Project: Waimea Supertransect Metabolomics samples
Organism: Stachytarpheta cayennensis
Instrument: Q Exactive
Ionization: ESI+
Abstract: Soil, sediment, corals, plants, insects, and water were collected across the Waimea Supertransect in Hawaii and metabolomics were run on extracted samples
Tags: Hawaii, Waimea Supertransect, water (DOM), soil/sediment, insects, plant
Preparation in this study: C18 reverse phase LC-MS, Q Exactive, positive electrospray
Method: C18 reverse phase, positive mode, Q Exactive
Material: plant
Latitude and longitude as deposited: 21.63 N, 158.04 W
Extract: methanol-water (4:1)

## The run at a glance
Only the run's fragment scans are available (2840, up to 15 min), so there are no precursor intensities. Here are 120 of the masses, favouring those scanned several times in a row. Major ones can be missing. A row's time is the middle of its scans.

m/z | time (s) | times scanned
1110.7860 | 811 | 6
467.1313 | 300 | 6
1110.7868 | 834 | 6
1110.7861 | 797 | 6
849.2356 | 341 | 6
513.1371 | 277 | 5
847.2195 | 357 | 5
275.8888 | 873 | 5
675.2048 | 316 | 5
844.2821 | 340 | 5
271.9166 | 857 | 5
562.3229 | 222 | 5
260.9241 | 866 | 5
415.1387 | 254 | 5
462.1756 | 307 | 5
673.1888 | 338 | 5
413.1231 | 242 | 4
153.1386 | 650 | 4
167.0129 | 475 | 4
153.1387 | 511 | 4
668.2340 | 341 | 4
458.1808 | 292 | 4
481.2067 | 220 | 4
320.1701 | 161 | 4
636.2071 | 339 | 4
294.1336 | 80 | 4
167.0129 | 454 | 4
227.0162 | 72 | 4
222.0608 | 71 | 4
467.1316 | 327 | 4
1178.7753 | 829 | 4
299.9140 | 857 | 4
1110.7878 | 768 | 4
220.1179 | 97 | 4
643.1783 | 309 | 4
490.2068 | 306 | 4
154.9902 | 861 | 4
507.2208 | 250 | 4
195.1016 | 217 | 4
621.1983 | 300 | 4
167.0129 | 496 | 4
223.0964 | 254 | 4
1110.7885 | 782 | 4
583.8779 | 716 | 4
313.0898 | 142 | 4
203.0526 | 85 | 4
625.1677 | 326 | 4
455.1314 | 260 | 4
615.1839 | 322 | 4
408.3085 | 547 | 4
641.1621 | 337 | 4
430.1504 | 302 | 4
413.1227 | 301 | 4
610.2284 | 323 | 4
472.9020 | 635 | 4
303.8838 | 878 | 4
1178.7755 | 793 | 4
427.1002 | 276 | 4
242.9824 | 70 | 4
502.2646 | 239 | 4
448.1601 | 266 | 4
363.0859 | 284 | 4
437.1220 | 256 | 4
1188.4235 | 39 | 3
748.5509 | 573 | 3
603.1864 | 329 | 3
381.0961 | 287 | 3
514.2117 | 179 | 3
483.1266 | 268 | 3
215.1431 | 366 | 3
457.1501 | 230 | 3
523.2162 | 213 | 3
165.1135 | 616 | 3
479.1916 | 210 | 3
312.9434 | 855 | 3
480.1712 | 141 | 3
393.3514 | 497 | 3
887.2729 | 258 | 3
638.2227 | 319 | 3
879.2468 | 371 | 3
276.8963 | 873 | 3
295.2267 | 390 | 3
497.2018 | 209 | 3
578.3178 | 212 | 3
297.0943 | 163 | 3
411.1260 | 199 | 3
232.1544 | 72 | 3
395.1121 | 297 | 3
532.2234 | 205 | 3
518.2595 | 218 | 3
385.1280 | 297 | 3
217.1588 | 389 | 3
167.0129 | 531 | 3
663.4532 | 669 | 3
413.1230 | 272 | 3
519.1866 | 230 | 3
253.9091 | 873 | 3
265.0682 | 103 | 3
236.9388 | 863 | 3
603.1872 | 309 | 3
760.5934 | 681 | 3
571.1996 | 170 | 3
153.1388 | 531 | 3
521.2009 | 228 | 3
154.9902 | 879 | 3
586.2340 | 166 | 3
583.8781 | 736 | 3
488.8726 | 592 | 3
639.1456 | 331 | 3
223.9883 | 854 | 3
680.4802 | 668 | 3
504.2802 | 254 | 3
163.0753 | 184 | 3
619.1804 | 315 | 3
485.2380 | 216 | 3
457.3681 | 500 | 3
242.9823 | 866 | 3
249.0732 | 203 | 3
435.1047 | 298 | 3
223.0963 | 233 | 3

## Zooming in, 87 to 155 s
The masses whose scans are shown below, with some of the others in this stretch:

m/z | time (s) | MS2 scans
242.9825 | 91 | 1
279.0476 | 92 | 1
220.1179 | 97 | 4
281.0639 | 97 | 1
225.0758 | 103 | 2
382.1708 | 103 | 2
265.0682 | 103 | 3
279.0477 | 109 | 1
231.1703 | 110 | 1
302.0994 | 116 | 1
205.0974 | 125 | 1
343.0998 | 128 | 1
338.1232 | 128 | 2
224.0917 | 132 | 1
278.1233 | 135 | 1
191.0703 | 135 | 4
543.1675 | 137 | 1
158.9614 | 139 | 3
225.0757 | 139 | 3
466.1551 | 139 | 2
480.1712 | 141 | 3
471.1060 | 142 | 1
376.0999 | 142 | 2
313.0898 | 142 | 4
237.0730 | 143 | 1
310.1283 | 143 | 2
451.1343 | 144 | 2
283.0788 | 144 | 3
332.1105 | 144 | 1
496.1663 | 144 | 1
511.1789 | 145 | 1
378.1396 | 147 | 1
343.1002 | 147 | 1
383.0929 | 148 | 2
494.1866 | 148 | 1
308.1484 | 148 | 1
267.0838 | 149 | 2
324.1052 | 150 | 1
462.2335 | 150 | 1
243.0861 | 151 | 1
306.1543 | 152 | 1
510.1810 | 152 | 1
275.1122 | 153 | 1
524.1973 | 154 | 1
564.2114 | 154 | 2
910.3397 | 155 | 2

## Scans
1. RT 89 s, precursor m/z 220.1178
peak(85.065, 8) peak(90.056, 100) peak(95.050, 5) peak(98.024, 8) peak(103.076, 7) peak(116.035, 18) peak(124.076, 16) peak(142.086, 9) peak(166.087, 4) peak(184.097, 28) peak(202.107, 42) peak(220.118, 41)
[M+H]+ of pantothenic acid (C9H17NO5); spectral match. CC(C)(CO)C(O)C(=O)NCCC(=O)O. (Organic oxygen compounds > Organooxygen compounds).
Peak formulas, by exact mass: m/z 220.118 C9H18NO5+ precursor; m/z 202.107 C9H16NO4+ (loss of H2O); m/z 184.097 C9H14NO3+ (loss of 2 H2O); m/z 166.087 C9H12NO2+ (loss of 3 H2O); m/z 142.086 C7H12NO2+ (loss of C2H6O3); m/z 124.076 C7H10NO+; m/z 116.035 C4H6NO3+ (*C(=O)NCCC(=O)O); m/z 103.076 C5H11O2+ (*C(O)C(C)(C)CO); m/z 98.024 C4H4NO2+; m/z 95.050 C6H7O+; m/z 90.056 C3H8NO2+; m/z 85.065 C5H9O+

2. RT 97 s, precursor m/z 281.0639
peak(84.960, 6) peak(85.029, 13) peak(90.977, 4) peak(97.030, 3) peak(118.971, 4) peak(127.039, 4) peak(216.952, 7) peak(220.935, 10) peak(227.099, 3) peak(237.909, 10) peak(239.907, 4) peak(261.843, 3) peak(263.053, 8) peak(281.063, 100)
Tentative composition C11H14NaO7+. This scan alone may not settle the call.

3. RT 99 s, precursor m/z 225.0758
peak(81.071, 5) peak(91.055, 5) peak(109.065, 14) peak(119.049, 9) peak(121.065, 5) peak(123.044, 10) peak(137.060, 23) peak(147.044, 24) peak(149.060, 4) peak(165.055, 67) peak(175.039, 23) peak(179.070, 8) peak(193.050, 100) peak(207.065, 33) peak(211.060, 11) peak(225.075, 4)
Likely formula C11H12O5 ([M+H]+, ion C11H13O5+).
Peak formulas, by exact mass: m/z 225.075 C11H13O5+ precursor; m/z 211.060 C10H11O5+ (loss of CH2); m/z 207.065 C11H11O4+ (loss of H2O); m/z 193.050 C10H9O4+ (loss of CH4O); m/z 179.070 C10H11O3+ (loss of CH2O2); m/z 175.039 C10H7O3+; m/z 165.055 C9H9O3+ (loss of C2H4O2); m/z 149.060 C9H9O2+ (loss of C2H4O3); m/z 147.044 C9H7O2+ (loss of C2H6O3); m/z 137.060 C8H9O2+ (loss of C3H4O3); m/z 123.044 C7H7O2+; m/z 121.065 C8H9O+; m/z 119.049 C8H7O+; m/z 109.065 C7H9O+; m/z 91.055 C7H7+; m/z 81.071 C6H9+
Candidates for C11H12O5 [M+H]+, with the chance of each: COC1OC(=O)c2c(O)c(C)c(O)c(C)c21 (in silico) (7%); COC(=O)C1=COC2OCC34OC3CC1C24 (6%); COC(=O)c1c(C)cc(=O)c(O)c(O)c1C (4%); none of these (83%)

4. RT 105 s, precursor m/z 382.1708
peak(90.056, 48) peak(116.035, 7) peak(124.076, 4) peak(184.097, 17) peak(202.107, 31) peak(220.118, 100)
Tentatively CC(C)(COC1OC(CO)C(O)C(O)C1O)C(O)C(=O)NCCC(=O)O or a related isomer (C15H27NO10, [M+H]+). Likely class: Fatty Acyls.
Peak formulas, by exact mass: m/z 220.118 C9H18NO5+; m/z 202.107 C9H16NO4+; m/z 184.097 C9H14NO3+; m/z 124.076 C7H10NO+; m/z 116.035 C4H6NO3+; m/z 90.056 C3H8NO2+
Candidates for C15H27NO10 [M+H]+, with the chance of each: CC(C)(COC1OC(CO)C(O)C(O)C1O)C(O)C(=O)NCCC(=O)O (23%); none of these (77%)

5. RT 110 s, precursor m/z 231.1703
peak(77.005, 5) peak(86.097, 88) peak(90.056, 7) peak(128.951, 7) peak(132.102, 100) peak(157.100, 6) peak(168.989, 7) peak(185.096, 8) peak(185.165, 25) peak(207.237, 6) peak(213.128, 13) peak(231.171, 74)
Likely formula C11H22N2O3 ([M+H]+, ion C11H23N2O3+). Likely class: Carboxylic acids and derivatives.
Peak formulas, by exact mass: m/z 231.171 C11H23N2O3+ precursor; m/z 185.165 C10H21N2O+ (loss of CH2O2); m/z 132.102 C6H14NO2+ (loss of C5H9NO); m/z 90.056 C3H8NO2+; m/z 86.097 C5H12N+
Candidates for C11H22N2O3 [M+H]+, with the chance of each: Valylleucine, CC(C)CC(NC(=O)C(N)C(C)C)C(=O)O (25%); ValylIsoleucine, CCC(C)C(NC(=O)C(N)C(C)C)C(=O)O (17%); none of these (58%)

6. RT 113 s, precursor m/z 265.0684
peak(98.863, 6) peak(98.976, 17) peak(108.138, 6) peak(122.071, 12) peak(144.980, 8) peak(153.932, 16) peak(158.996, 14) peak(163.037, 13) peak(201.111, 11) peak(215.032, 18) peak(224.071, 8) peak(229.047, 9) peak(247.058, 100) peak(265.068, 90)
Likely formula C11H14O6 ([M+Na]+, ion C11H14NaO6+).
Peak formulas, by exact mass: m/z 265.068 C11H14NaO6+ precursor; m/z 247.058 C11H12NaO5+ (loss of H2O); m/z 163.037 C7H8NaO3+
Candidates for C11H14O6 [M+Na]+, with the chance of each: COC(=O)C1=COC(O)C2C(C)=CC(O)C12O (11%); COC(=O)C1=COC(O)C2C1C=CC2(O)CO (6%); COC(=O)C1=COC(O)=C2C(C)(O)CCC12O (4%); COC(=O)C1=COC(O)C2C(CO)=CCC12O (in silico) (4%); none of these (75%)

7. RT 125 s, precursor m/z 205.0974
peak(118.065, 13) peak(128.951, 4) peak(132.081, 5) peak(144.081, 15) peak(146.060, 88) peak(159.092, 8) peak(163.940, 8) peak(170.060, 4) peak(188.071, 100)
Level 2: Tryptophan | C11H12N2O2 | [M+H]+ | OC(=O)C(N)Cc1c[nH]c2ccccc12 Ambiguous: O=C(O)CNCc1c[nH]c2ccccc12 fits too. Class: Organoheterocyclic compounds / Indoles and derivatives.
Peak formulas, by exact mass: m/z 188.071 C11H10NO2+ (loss of NH3); m/z 170.060 C11H8NO+ (loss of H2O + NH3); m/z 159.092 C10H11N2+ (loss of CH2O2); m/z 146.060 C9H8NO+ (loss of C2H5NO); m/z 144.081 C10H10N+ (loss of CH3NO2); m/z 132.081 C9H10N+ (loss of C2H3NO2); m/z 118.065 C8H8N+ (loss of C3H5NO2)

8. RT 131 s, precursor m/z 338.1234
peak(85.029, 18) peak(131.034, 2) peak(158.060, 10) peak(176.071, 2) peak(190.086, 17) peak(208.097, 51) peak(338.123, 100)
Ion formula C16H20NO7+; adduct and structure open.
Peak formulas, by exact mass: m/z 338.123 C16H20NO7+ precursor; m/z 208.097 C11H14NO3+; m/z 190.086 C11H12NO2+; m/z 176.071 C10H10NO2+; m/z 158.060 C10H8NO+; m/z 131.034 C5H7O4+; m/z 85.029 C4H5O2+

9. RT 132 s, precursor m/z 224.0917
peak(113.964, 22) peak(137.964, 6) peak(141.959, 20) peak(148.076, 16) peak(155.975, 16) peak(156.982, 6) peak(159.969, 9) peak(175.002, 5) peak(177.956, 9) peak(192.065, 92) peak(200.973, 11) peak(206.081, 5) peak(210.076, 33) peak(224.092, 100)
Ion formula C11H14NO4+; adduct and structure open.
Peak formulas, by exact mass: m/z 224.092 C11H14NO4+ precursor; m/z 210.076 C10H12NO4+ (loss of CH2); m/z 206.081 C11H12NO3+ (loss of H2O); m/z 192.065 C10H10NO3+ (loss of CH4O); m/z 148.076 C9H10NO+ (loss of C2H4O3)

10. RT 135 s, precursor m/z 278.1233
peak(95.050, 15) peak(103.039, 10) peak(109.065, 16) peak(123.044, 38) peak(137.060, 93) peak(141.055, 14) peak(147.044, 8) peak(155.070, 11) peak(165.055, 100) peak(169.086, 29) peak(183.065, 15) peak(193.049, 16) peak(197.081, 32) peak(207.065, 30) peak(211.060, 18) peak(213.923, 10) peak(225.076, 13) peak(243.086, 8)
Likely formula C11H16O7 ([M+NH4]+, ion C11H20NO7+).
Peak formulas, by exact mass: m/z 225.076 C11H13O5+ (loss of 2 H2O + NH3); m/z 211.060 C10H11O5+; m/z 207.065 C11H11O4+; m/z 197.081 C10H13O4+; m/z 193.049 C10H9O4+; m/z 183.065 C9H11O4+; m/z 169.086 C9H13O3+; m/z 165.055 C9H9O3+; m/z 155.070 C8H11O3+; m/z 147.044 C9H7O2+; m/z 141.055 C7H9O3+; m/z 137.060 C8H9O2+; m/z 123.044 C7H7O2+; m/z 109.065 C7H9O+; m/z 103.039 C4H7O3+; m/z 95.050 C6H7O+

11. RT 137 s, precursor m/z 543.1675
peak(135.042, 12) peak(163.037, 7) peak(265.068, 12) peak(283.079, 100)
Appears at about the same time as scan 10, and together they fit one molecule, C11H16O7, as [M+NH4]+ there and [2M+Na]+ here. From this scan alone: Tentative formulas, best first: C22H32NaO14+ 0.34.

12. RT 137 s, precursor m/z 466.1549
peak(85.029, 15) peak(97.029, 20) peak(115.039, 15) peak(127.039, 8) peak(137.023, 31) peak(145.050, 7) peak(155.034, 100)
Ion formula C18H28NO13+; adduct and structure open.
Peak formulas, by exact mass: m/z 155.034 C7H7O4+; m/z 145.050 C6H9O4+; m/z 137.023 C7H5O3+; m/z 127.039 C6H7O3+; m/z 115.039 C5H7O3+; m/z 97.029 C5H5O2+; m/z 85.029 C4H5O2+

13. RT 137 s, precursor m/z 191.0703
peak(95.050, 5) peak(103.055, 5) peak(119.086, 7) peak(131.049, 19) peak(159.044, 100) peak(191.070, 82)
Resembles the [M+H-H2O]+ spectrum of Sinapyl alcohol (COc1cc(C=CCO)cc(OC)c1O, m/z 193.0859); the precursor differs by -H2. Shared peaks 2, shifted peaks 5. That gives C11H11O3+. Treat the relationship as a lead only.
Peak formulas, by exact mass: m/z 191.070 C11H11O3+ precursor; m/z 159.044 C10H7O2+ (loss of CH4O); m/z 131.049 C9H7O+ (loss of C2H4O2); m/z 119.086 C9H11+ (loss of C2O3); m/z 103.055 C8H7+ (loss of C3H4O3); m/z 95.050 C6H7O+ (loss of C5H4O2)

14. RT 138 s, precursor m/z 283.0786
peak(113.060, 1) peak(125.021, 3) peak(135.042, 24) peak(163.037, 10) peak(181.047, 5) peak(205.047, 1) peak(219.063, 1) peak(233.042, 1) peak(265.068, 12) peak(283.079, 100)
Likely formula C11H16O7 ([M+Na]+, ion C11H16NaO7+).
Peak formulas, by exact mass: m/z 283.079 C11H16NaO7+ precursor; m/z 265.068 C11H14NaO6+ (loss of H2O); m/z 219.063 C10H12NaO4+ (loss of CH2O2 + H2O); m/z 205.047 C9H10NaO4+ (loss of C2H6O3); m/z 181.047 C7H10NaO4+; m/z 163.037 C7H8NaO3+; m/z 135.042 C6H8NaO2+; m/z 125.021 C4H6NaO3+; m/z 113.060 C6H9O2+

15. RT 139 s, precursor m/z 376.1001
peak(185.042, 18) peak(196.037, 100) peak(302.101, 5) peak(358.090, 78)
Tentative composition C16H19NNaO8+.
Peak formulas, by exact mass: m/z 358.090 C16H17NNaO7+ (loss of H2O); m/z 302.101 C14H17NNaO5+ (loss of C2H2O3); m/z 196.037 C10H7NNaO2+; m/z 185.042 C6H10NaO5+
Candidates for C16H19NO8 [M+Na]+, with the chance of each: O=C(O)C(O)c1cn(C2OC(CO)C(O)C(O)C2O)c2ccccc12 (in silico) (16%); none of these (84%)

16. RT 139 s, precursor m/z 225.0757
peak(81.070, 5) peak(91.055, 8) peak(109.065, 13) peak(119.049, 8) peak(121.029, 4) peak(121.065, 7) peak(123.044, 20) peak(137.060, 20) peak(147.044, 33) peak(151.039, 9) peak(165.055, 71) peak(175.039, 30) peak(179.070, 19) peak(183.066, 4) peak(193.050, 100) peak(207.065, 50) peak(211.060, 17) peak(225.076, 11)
Ion formula C11H13O5+; adduct and structure open.
Peak formulas, by exact mass: m/z 225.076 C11H13O5+ precursor; m/z 211.060 C10H11O5+ (loss of CH2); m/z 207.065 C11H11O4+ (loss of H2O); m/z 193.050 C10H9O4+ (loss of CH4O); m/z 183.066 C9H11O4+ (loss of C2H2O); m/z 179.070 C10H11O3+ (loss of CH2O2); m/z 175.039 C10H7O3+; m/z 165.055 C9H9O3+ (loss of C2H4O2); m/z 151.039 C8H7O3+ (loss of C3H6O2); m/z 147.044 C9H7O2+ (loss of C2H6O3); m/z 137.060 C8H9O2+ (loss of C3H4O3); m/z 123.044 C7H7O2+; m/z 121.065 C8H9O+; m/z 121.029 C7H5O2+; m/z 119.049 C8H7O+; m/z 109.065 C7H9O+; m/z 91.055 C7H7+; m/z 81.070 C6H9+

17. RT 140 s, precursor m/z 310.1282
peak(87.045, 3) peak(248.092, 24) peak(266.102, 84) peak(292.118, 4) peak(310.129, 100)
Ion formula C15H20NO6+; adduct and structure open.
Peak formulas, by exact mass: m/z 310.129 C15H20NO6+ precursor; m/z 292.118 C15H18NO5+ (loss of H2O); m/z 266.102 C13H16NO5+ (loss of C2H4O); m/z 248.092 C13H14NO4+ (loss of C2H6O2); m/z 87.045 C4H7O2+
Candidates for C15H19NO6 [M+H]+, with the chance of each: methyl 2-amino-3,4-bis(1,3-dioxolan-2-yl)-6-methylbenzoate, COC(=O)c1c(C)cc(C2OCCO2)c(C2OCCO2)c1N (9%); CCC1(O)c2cc3n(c(=O)c2COC1O)CCC31OCCO1 (3%); none of these (88%)

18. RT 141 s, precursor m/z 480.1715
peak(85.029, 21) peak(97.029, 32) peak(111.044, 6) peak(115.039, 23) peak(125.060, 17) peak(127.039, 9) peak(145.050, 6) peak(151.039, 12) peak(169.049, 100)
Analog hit: Primeverin | COC(=O)c1ccc(OC)cc1OC1OC(COC2OCC(O)C(O)C2O)C(O)C(O)C1O | [M+NH4]+ | delta -14.0157 | -CH2. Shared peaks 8, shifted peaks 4. Formula C19H26O13, [M+NH4]+. Treat the relationship as a lead only.
Peak formulas, by exact mass: m/z 169.049 C8H9O4+; m/z 151.039 C8H7O3+; m/z 145.050 C6H9O4+; m/z 127.039 C6H7O3+; m/z 125.060 C7H9O2+; m/z 115.039 C5H7O3+; m/z 111.044 C6H7O2+; m/z 97.029 C5H5O2+; m/z 85.029 C4H5O2+

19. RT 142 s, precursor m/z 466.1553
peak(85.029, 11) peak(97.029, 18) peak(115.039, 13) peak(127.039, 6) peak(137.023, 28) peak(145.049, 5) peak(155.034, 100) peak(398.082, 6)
Ion formula C18H28NO13+; adduct and structure open.
Peak formulas, by exact mass: m/z 155.034 C7H7O4+; m/z 145.049 C6H9O4+; m/z 137.023 C7H5O3+; m/z 127.039 C6H7O3+; m/z 115.039 C5H7O3+; m/z 97.029 C5H5O2+; m/z 85.029 C4H5O2+

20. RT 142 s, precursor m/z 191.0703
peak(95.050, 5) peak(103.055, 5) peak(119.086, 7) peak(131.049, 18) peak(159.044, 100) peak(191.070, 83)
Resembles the [M+H-H2O]+ spectrum of Sinapyl alcohol (COc1cc(C=CCO)cc(OC)c1O, m/z 193.0859); the precursor differs by -H2. (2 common, 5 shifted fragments) That gives C11H11O3+. Treat the relationship as a lead only.
Peak formulas, by exact mass: m/z 191.070 C11H11O3+ precursor; m/z 159.044 C10H7O2+ (loss of CH4O); m/z 131.049 C9H7O+ (loss of C2H4O2); m/z 119.086 C9H11+ (loss of C2O3); m/z 103.055 C8H7+ (loss of C3H4O3); m/z 95.050 C6H7O+ (loss of C5H4O2)

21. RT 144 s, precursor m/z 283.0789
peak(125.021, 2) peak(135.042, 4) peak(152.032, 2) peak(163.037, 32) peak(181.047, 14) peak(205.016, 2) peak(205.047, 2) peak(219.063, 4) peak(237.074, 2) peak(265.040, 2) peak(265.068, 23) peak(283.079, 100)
Likely formula C11H16O7 ([M+Na]+, ion C11H16NaO7+). Likely class: Prenol lipids.
Peak formulas, by exact mass: m/z 283.079 C11H16NaO7+ precursor; m/z 265.068 C11H14NaO6+ (loss of H2O); m/z 237.074 C10H14NaO5+ (loss of CH2O2); m/z 219.063 C10H12NaO4+ (loss of CH2O2 + H2O); m/z 205.047 C9H10NaO4+ (loss of C2H6O3); m/z 181.047 C7H10NaO4+; m/z 163.037 C7H8NaO3+; m/z 135.042 C6H8NaO2+; m/z 125.021 C4H6NaO3+

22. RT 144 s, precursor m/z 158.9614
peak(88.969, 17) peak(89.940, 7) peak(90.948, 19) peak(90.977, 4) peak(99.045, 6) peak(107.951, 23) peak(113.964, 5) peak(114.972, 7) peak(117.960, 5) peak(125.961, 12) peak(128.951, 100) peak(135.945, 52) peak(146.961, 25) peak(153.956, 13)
Reads as salt cluster ion.

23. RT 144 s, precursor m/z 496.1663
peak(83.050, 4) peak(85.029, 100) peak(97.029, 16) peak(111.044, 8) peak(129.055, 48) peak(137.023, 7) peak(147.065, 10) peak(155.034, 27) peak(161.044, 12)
Ion formula C19H30NO14+; adduct and structure open.
Peak formulas, by exact mass: m/z 161.044 C6H9O5+; m/z 155.034 C7H7O4+; m/z 147.065 C6H11O4+; m/z 137.023 C7H5O3+; m/z 129.055 C6H9O3+; m/z 111.044 C6H7O2+; m/z 97.029 C5H5O2+; m/z 85.029 C4H5O2+; m/z 83.050 C5H7O+

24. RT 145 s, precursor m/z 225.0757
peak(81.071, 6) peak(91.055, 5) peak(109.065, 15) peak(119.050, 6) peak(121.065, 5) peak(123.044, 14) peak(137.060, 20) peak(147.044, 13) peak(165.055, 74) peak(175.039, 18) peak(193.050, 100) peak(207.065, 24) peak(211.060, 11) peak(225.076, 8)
Ion formula C11H13O5+; adduct and structure open.
Peak formulas, by exact mass: m/z 225.076 C11H13O5+ precursor; m/z 211.060 C10H11O5+ (loss of CH2); m/z 207.065 C11H11O4+ (loss of H2O); m/z 193.050 C10H9O4+ (loss of CH4O); m/z 175.039 C10H7O3+; m/z 165.055 C9H9O3+ (loss of C2H4O2); m/z 147.044 C9H7O2+ (loss of C2H6O3); m/z 137.060 C8H9O2+ (loss of C3H4O3); m/z 123.044 C7H7O2+; m/z 121.065 C8H9O+; m/z 119.050 C8H7O+; m/z 109.065 C7H9O+; m/z 91.055 C7H7+; m/z 81.071 C6H9+

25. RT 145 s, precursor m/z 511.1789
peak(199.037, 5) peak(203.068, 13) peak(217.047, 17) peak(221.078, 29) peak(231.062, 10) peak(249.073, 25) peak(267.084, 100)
Ion formula C22H32NaO12+; adduct and structure open.
Peak formulas, by exact mass: m/z 267.084 C11H16NaO6+; m/z 249.073 C11H14NaO5+; m/z 231.062 C11H12NaO4+; m/z 221.078 C10H14NaO4+; m/z 217.047 C10H10NaO4+; m/z 203.068 C10H12NaO3+; m/z 199.037 C10H8NaO3+

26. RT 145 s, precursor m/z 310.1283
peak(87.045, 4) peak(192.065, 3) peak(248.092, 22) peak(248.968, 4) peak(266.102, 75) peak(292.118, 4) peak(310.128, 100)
Ion formula C15H20NO6+; adduct and structure open.
Peak formulas, by exact mass: m/z 310.128 C15H20NO6+ precursor; m/z 292.118 C15H18NO5+ (loss of H2O); m/z 266.102 C13H16NO5+ (loss of C2H4O); m/z 248.092 C13H14NO4+ (loss of C2H6O2); m/z 192.065 C10H10NO3+; m/z 87.045 C4H7O2+
Candidates for C15H19NO6 [M+H]+, with the chance of each: methyl 2-amino-3,4-bis(1,3-dioxolan-2-yl)-6-methylbenzoate, COC(=O)c1c(C)cc(C2OCCO2)c(C2OCCO2)c1N (9%); CCC1(O)c2cc3n(c(=O)c2COC1O)CCC31OCCO1 (3%); none of these (88%)

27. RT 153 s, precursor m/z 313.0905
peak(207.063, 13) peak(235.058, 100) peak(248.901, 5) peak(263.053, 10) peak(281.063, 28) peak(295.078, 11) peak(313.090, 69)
Tentative formulas, best first: C13H14N4NaO4+ 0.18; C8H18N4O7P+ 0.14.

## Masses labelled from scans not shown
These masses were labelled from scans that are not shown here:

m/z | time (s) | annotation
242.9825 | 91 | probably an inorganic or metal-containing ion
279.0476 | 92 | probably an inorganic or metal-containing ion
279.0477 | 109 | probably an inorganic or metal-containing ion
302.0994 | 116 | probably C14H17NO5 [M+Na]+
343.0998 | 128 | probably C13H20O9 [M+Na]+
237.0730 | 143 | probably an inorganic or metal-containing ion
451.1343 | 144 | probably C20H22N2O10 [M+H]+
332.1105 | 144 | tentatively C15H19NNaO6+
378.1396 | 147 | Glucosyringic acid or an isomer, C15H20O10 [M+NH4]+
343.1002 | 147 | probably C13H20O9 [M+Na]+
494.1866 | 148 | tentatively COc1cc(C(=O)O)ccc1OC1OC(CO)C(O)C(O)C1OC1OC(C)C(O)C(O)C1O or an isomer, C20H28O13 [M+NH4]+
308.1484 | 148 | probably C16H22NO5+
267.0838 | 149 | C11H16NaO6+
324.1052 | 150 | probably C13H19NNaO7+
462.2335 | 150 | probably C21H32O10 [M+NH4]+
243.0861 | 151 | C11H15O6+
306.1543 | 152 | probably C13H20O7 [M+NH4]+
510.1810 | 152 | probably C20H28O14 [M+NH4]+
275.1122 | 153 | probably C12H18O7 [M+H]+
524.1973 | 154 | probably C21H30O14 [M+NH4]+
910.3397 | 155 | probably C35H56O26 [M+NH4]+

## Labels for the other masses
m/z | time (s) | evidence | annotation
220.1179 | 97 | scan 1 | putatively pantothenic acid, C9H17NO5 [M+H]+
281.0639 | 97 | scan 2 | tentatively C11H14NaO7+
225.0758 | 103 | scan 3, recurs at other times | probably C11H12O5 [M+H]+ (perhaps background, or a peak's tail)
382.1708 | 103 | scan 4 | tentatively CC(C)(COC1OC(CO)C(O)C(O)C1O)C(O)C(=O)NCCC(=O)O or an isomer, C15H27NO10 [M+H]+
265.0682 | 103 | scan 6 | probably C11H14O6 [M+Na]+
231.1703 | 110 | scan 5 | probably C11H22N2O3 [M+H]+
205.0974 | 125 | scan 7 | putatively Tryptophan or an isomer, C11H12N2O2 [M+H]+
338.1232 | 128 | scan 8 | C16H20NO7+
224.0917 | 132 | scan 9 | C11H14NO4+
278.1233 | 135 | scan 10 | probably C11H16O7 [M+NH4]+
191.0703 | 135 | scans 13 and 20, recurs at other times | C11H11O3+ (perhaps background, or a peak's tail)
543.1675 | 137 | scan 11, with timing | probably [2M+Na]+ of the molecule that gives 278.1233 (C11H16O7)
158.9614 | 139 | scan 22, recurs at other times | probably a salt cluster ion (perhaps background, or a peak's tail)
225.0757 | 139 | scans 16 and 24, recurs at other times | C11H13O5+ (perhaps background, or a peak's tail)
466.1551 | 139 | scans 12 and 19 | C18H28NO13+
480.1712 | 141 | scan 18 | probably C19H26O13 [M+NH4]+
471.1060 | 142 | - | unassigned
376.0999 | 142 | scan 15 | tentatively C16H19NNaO8+
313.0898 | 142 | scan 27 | unassigned
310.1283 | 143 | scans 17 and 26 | C15H20NO6+
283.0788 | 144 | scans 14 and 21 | probably C11H16O7 [M+Na]+
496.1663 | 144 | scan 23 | C19H30NO14+
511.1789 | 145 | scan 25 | C22H32NaO12+
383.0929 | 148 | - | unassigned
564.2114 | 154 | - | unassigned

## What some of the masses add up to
- At 135 s, 2 masses probably come from one molecule, C11H16O7: 278.1233 [M+NH4]+ and 543.1675 [2M+Na]+.